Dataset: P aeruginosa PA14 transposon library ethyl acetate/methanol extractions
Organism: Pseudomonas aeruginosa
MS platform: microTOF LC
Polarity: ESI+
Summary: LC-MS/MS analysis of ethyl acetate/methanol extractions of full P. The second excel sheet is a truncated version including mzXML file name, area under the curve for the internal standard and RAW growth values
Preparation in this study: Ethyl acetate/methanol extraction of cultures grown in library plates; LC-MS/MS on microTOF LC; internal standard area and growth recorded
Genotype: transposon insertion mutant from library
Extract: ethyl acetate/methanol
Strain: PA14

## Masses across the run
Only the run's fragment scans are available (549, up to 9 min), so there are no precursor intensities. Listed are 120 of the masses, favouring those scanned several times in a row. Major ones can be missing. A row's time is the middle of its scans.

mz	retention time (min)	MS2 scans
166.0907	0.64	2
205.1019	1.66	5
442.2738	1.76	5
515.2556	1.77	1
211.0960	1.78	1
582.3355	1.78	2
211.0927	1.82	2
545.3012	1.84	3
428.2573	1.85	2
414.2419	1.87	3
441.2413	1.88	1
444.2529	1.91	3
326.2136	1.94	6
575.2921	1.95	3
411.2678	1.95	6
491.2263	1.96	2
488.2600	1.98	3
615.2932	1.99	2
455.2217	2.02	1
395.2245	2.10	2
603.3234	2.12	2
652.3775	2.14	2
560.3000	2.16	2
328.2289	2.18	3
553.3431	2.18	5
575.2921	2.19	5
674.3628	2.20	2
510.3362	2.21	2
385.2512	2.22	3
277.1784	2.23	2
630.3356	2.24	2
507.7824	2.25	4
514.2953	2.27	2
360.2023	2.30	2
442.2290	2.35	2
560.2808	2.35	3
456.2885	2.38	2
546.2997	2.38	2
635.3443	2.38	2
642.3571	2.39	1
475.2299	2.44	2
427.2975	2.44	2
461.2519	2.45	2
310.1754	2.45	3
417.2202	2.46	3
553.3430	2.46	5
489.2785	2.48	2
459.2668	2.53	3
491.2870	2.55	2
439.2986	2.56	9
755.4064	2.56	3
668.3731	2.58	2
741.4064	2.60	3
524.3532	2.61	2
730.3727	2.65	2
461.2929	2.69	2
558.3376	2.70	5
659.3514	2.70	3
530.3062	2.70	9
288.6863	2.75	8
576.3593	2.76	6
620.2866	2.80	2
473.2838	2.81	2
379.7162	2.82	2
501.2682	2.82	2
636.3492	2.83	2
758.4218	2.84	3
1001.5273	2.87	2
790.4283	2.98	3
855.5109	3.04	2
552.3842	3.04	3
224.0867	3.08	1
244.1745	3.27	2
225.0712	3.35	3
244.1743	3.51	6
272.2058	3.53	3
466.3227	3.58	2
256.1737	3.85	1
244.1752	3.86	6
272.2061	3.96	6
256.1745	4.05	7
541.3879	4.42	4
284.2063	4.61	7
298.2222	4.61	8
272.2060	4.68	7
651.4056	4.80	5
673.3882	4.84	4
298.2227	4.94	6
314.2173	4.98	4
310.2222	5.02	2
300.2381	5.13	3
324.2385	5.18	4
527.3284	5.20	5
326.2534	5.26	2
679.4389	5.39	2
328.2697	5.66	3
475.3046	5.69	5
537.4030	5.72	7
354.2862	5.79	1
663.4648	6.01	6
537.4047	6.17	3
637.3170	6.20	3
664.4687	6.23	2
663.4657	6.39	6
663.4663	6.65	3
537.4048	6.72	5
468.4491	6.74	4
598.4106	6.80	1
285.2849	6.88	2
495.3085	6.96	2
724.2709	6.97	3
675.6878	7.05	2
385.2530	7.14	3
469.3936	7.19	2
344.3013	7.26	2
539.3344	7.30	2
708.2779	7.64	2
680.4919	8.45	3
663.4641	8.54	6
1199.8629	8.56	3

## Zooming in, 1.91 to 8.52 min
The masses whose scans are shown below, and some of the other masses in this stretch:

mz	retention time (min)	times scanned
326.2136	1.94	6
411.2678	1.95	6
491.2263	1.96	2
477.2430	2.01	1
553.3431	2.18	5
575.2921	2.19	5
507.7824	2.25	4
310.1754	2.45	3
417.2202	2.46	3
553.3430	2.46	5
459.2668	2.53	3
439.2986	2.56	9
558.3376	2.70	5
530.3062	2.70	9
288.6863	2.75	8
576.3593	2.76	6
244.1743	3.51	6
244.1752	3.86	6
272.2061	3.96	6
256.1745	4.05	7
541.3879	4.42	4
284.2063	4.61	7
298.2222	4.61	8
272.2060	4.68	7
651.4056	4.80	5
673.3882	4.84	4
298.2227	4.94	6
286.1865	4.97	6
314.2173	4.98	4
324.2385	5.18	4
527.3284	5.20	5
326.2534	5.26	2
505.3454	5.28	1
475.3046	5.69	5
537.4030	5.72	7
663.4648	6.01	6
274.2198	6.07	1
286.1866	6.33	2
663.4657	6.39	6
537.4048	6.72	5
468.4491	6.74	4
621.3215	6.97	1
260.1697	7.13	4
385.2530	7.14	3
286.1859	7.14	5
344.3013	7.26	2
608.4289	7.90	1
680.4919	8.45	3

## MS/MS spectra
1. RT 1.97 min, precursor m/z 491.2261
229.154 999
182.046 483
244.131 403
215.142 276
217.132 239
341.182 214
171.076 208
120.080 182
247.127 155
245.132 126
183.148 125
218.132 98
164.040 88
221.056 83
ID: Best ion formula, uncertain: C22H31N6O7+. Another ion of the same compound would help confirm this. Confidence 0.54.
Annotated peaks: 229.154: C11H21N2O3+ | 215.142: C15H19O+ | 183.148: C10H19N2O+ | 171.076: C7H11N2O3+ | 120.080: C8H10N+

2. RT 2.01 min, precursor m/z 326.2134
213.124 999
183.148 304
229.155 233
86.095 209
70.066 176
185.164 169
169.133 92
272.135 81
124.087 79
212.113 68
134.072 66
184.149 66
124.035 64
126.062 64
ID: Best ion formula, uncertain: C21H28NO2+. This scan alone may not settle the call. Much of the strong signal is not assigned to this ion.

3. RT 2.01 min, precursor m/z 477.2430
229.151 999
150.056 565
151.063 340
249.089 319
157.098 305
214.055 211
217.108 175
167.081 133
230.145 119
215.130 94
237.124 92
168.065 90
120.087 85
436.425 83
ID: Likely formula C20H36N4O7S ([M+H]+, ion C20H37N4O7S+). This scan alone may not settle the call. Confidence 0.76.
Annotated peaks: 237.124: C12H17N2O3+ | 214.055: C9H12NO3S+ | 168.065: C8H10NO3+ | 167.081: C8H11N2O2+ | 157.098: C7H13N2O2+ | 150.056: C8H8NO2+

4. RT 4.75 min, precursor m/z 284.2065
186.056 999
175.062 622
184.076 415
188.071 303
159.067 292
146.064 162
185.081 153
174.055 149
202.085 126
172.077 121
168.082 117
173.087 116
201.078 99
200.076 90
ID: Likely calcium adduct ion: CaC15H32O2+. This scan alone may not settle the call. Confidence 0.72.

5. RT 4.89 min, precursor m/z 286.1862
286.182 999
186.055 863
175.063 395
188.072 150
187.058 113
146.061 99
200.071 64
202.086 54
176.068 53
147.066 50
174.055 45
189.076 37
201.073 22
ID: Likely calcium adduct ion: CaC15H29NNa+. Confidence 0.79.

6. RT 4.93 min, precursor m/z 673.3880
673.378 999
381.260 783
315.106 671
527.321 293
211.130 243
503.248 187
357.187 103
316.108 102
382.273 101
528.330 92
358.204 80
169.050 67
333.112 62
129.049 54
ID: [M+Na]+ of C32H58O13; a weak lead is Rha-Rha-C10-C10, CCCCCCCC(CC(=O)O)OC(=O)CC(CCCCCCC)OC1OC(C)C(O)C(O)C1OC1OC(C)C(O)C(O)C1O or something close to it. Confidence 0.63. Likely class: Fatty Acyls.
Annotated peaks: 673.378: C32H58NaO13+ (precursor) | 211.130: C10H20NaO3+ | 169.050: C8H9O4+

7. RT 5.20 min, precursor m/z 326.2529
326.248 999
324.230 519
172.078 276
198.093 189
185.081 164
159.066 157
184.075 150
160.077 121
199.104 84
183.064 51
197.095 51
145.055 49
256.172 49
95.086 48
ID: Best ion formula, uncertain: C22H32NO+.

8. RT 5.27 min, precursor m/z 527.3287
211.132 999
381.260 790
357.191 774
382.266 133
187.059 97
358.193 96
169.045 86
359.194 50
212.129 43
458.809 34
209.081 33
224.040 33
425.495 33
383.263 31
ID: [M+Na]+ of C26H48O9; probably Rha-C10-C10, CCCCCCCC(CC(=O)O)OC(=O)CC(CCCCCCC)OC1OC(C)C(O)C(O)C1O or a near isomer. Confidence 0.80. Likely class: Fatty Acyls.
Annotated peaks: 381.260: C20H38NaO5+ | 169.045: C6H10NaO4+

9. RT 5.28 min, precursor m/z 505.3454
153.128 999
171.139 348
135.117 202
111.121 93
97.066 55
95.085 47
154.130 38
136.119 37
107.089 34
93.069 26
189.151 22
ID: [M+H]+ of C26H48O9; probably Rha-C10-C10, CCCCCCCC(CC(=O)O)OC(=O)CC(CCCCCCC)OC1OC(C)C(O)C(O)C1O or a near isomer. Confidence 0.80. Likely class: Fatty Acyls.
Annotated peaks: 171.139: C10H19O2+ | 153.128: C10H17O+ | 135.117: C10H15+ | 97.066: C6H9O+ | 95.085: C7H11+

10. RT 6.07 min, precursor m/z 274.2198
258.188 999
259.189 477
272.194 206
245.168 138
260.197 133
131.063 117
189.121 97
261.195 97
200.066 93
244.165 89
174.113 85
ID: Best ion formula, uncertain: C18H28NO+. This scan alone may not settle the call.

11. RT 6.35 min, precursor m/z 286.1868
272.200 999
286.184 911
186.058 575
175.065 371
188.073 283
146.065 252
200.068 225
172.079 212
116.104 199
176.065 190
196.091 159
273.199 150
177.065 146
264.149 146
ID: Likely calcium adduct ion: CaC17H28N+. This scan alone may not settle the call. Confidence 0.72.

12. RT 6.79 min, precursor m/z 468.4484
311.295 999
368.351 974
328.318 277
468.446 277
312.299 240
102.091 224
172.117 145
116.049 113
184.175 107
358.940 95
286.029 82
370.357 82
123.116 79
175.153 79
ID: [M+H]+ of C29H57NO3; a weak lead is CCCCCCCCCCCCCCCCCC(=O)OCCN1C(C)(C)CC(O)CC1(C)C or something close to it. Confidence 0.61.
Annotated peaks: 468.446: C29H58NO3+ (precursor) | 368.351: C23H46NO2+ | 328.318: C20H42NO2+ | 311.295: C20H39O2+ | 123.116: C9H15+ | 102.091: C5H12NO+

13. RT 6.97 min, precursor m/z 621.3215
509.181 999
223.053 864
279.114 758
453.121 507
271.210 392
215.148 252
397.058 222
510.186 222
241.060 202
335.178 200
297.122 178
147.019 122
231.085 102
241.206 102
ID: Best ion formula, uncertain: C33H51O7P2+. Confidence 0.72.
Possible structures for C33H50O7P2 [M+H]+ (probability): CC(C)(C)c1ccc(OP2OCC3(CO2)COP(=O)(Oc2ccc(C(C)(C)C)cc2C(C)(C)C)OC3)c(C(C)(C)C)c1 (28%) | other (72%)
Annotated peaks: 509.181: C25H35O7P2+ | 453.121: C21H27O7P2+ | 397.058: C17H19O7P2+ | 297.122: C15H22O4P+ | 241.060: C11H14O4P+ | 147.019: C5H8O3P+

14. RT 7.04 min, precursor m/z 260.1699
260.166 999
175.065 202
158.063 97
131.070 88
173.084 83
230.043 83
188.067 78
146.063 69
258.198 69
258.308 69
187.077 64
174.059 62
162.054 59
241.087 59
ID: Likely calcium adduct ion: CaC15H26N+. This scan alone may not settle the call. Confidence 0.70.

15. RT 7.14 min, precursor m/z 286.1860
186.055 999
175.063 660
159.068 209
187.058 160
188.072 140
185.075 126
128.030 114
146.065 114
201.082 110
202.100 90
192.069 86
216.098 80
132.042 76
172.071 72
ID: Likely calcium adduct ion: CaC17H28N+. This scan alone may not settle the call. Confidence 0.57.

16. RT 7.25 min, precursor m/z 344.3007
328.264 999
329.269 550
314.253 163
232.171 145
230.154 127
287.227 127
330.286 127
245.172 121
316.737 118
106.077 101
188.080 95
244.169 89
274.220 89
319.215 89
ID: Best ion formula, uncertain: C23H38NO+. Confidence 0.77.
Annotated peaks: 328.264: C22H34NO+ (loss of CH4) | 244.169: C16H22NO+ | 232.171: C15H22NO+ | 230.154: C15H20NO+

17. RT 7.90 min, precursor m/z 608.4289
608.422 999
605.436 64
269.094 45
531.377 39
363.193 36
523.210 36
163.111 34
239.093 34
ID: Best ion formula, uncertain: C31H63NO8P+. This scan alone may not settle the call. Confidence 0.70.
Annotated peaks: 608.422: C31H63NO8P+ (precursor) | 531.377: C29H56O6P+ (loss of C2H7NO2) | 363.193: C17H32O6P+ | 239.093: C12H15O5+ | 163.111: C11H15O+

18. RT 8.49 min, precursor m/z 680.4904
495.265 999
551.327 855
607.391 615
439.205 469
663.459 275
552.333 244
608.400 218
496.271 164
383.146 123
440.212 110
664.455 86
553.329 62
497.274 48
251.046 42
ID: Likely Tris(2,4-di-tert-butylphenyl)phosphate, CC(C)(C)c1ccc(OP(=O)(Oc2ccc(C(C)(C)C)cc2C(C)(C)C)Oc2ccc(C(C)(C)C)cc2C(C)(C)C)c(C(C)(C)C)c1 (C42H63O4P, [M+NH4]+). Confidence 0.84. Likely class: Organic phosphoric acids and derivatives.
Possible structures for C42H63O4P [M+NH4]+ (probability): Tris(2,4-di-tert-butylphenyl)phosphate, CC(C)(C)c1ccc(OP(=O)(Oc2ccc(C(C)(C)C)cc2C(C)(C)C)Oc2ccc(C(C)(C)C)cc2C(C)(C)C)c(C(C)(C)C)c1 (84%) | other (16%)
Annotated peaks: 664.455: C41H63NO4P+ (loss of CH4) | 663.459: C42H64O4P+ (loss of NH3) | 607.391: C38H56O4P+ (loss of C4H11N) | 551.327: C34H48O4P+ | 495.265: C30H40O4P+ | 439.205: C26H32O4P+ | 251.046: C12H12O4P+

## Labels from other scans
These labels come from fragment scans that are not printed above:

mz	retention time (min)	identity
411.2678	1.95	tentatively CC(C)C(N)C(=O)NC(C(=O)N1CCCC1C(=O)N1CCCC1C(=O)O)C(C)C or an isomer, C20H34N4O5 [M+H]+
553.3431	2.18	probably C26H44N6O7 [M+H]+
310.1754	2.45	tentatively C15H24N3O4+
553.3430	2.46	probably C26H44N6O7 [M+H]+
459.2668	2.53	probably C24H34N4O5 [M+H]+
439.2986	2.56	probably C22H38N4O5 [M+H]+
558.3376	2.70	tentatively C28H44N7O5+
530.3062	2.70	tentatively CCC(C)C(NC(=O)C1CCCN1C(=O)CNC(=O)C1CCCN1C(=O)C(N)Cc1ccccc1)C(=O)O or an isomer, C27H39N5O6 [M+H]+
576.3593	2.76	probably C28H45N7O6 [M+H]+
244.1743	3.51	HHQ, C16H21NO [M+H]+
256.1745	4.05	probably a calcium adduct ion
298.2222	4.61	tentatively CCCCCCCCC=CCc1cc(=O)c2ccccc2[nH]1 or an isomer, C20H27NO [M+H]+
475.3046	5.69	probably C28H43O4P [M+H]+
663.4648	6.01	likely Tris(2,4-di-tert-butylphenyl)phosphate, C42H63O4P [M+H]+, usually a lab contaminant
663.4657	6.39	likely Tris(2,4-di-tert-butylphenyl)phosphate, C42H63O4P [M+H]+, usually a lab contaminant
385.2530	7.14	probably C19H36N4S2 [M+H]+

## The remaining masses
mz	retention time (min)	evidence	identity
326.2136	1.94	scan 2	tentatively C21H28NO2+ (the spectrum may be mixed)
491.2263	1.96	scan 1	tentatively C22H31N6O7+
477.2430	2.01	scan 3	probably C20H36N4O7S [M+H]+
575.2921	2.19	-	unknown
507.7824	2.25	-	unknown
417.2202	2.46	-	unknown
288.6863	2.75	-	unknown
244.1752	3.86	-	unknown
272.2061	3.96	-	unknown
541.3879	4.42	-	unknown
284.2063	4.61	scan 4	probably a calcium adduct ion
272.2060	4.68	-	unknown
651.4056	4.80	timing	probably [M+H]+ of the molecule that gives 673.3882 (tentatively Rha-Rha-C10-C10 or an isomer)
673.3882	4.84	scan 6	tentatively Rha-Rha-C10-C10 or an isomer, C32H58O13 [M+Na]+
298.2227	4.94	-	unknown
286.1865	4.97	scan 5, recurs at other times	probably a calcium adduct ion (perhaps background, or a peak's tail)
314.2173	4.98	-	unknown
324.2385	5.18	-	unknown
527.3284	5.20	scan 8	likely Rha-C10-C10 or an isomer, C26H48O9 [M+Na]+
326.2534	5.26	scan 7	tentatively C22H32NO+
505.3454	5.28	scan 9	likely Rha-C10-C10 or an isomer, C26H48O9 [M+H]+
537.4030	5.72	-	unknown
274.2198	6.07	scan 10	tentatively C18H28NO+
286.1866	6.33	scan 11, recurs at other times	probably a calcium adduct ion (perhaps background, or a peak's tail)
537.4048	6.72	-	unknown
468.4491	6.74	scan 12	tentatively CCCCCCCCCCCCCCCCCC(=O)OCCN1C(C)(C)CC(O)CC1(C)C or an isomer, C29H57NO3 [M+H]+, usually a lab contaminant
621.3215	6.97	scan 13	tentatively C33H51O7P2+
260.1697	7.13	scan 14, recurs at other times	probably a calcium adduct ion (perhaps background, or a peak's tail)
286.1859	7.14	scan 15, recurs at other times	probably a calcium adduct ion (perhaps background, or a peak's tail)
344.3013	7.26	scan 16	tentatively C23H38NO+
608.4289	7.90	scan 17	tentatively C31H63NO8P+
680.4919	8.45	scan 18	likely Tris(2,4-di-tert-butylphenyl)phosphate, C42H63O4P [M+NH4]+, usually a lab contaminant

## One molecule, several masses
- At 4.84 min, 2 masses probably come from one molecule, tentatively Rha-Rha-C10-C10 or an isomer (C32H58O13): 673.3882 [M+Na]+ and 651.4056 [M+H]+.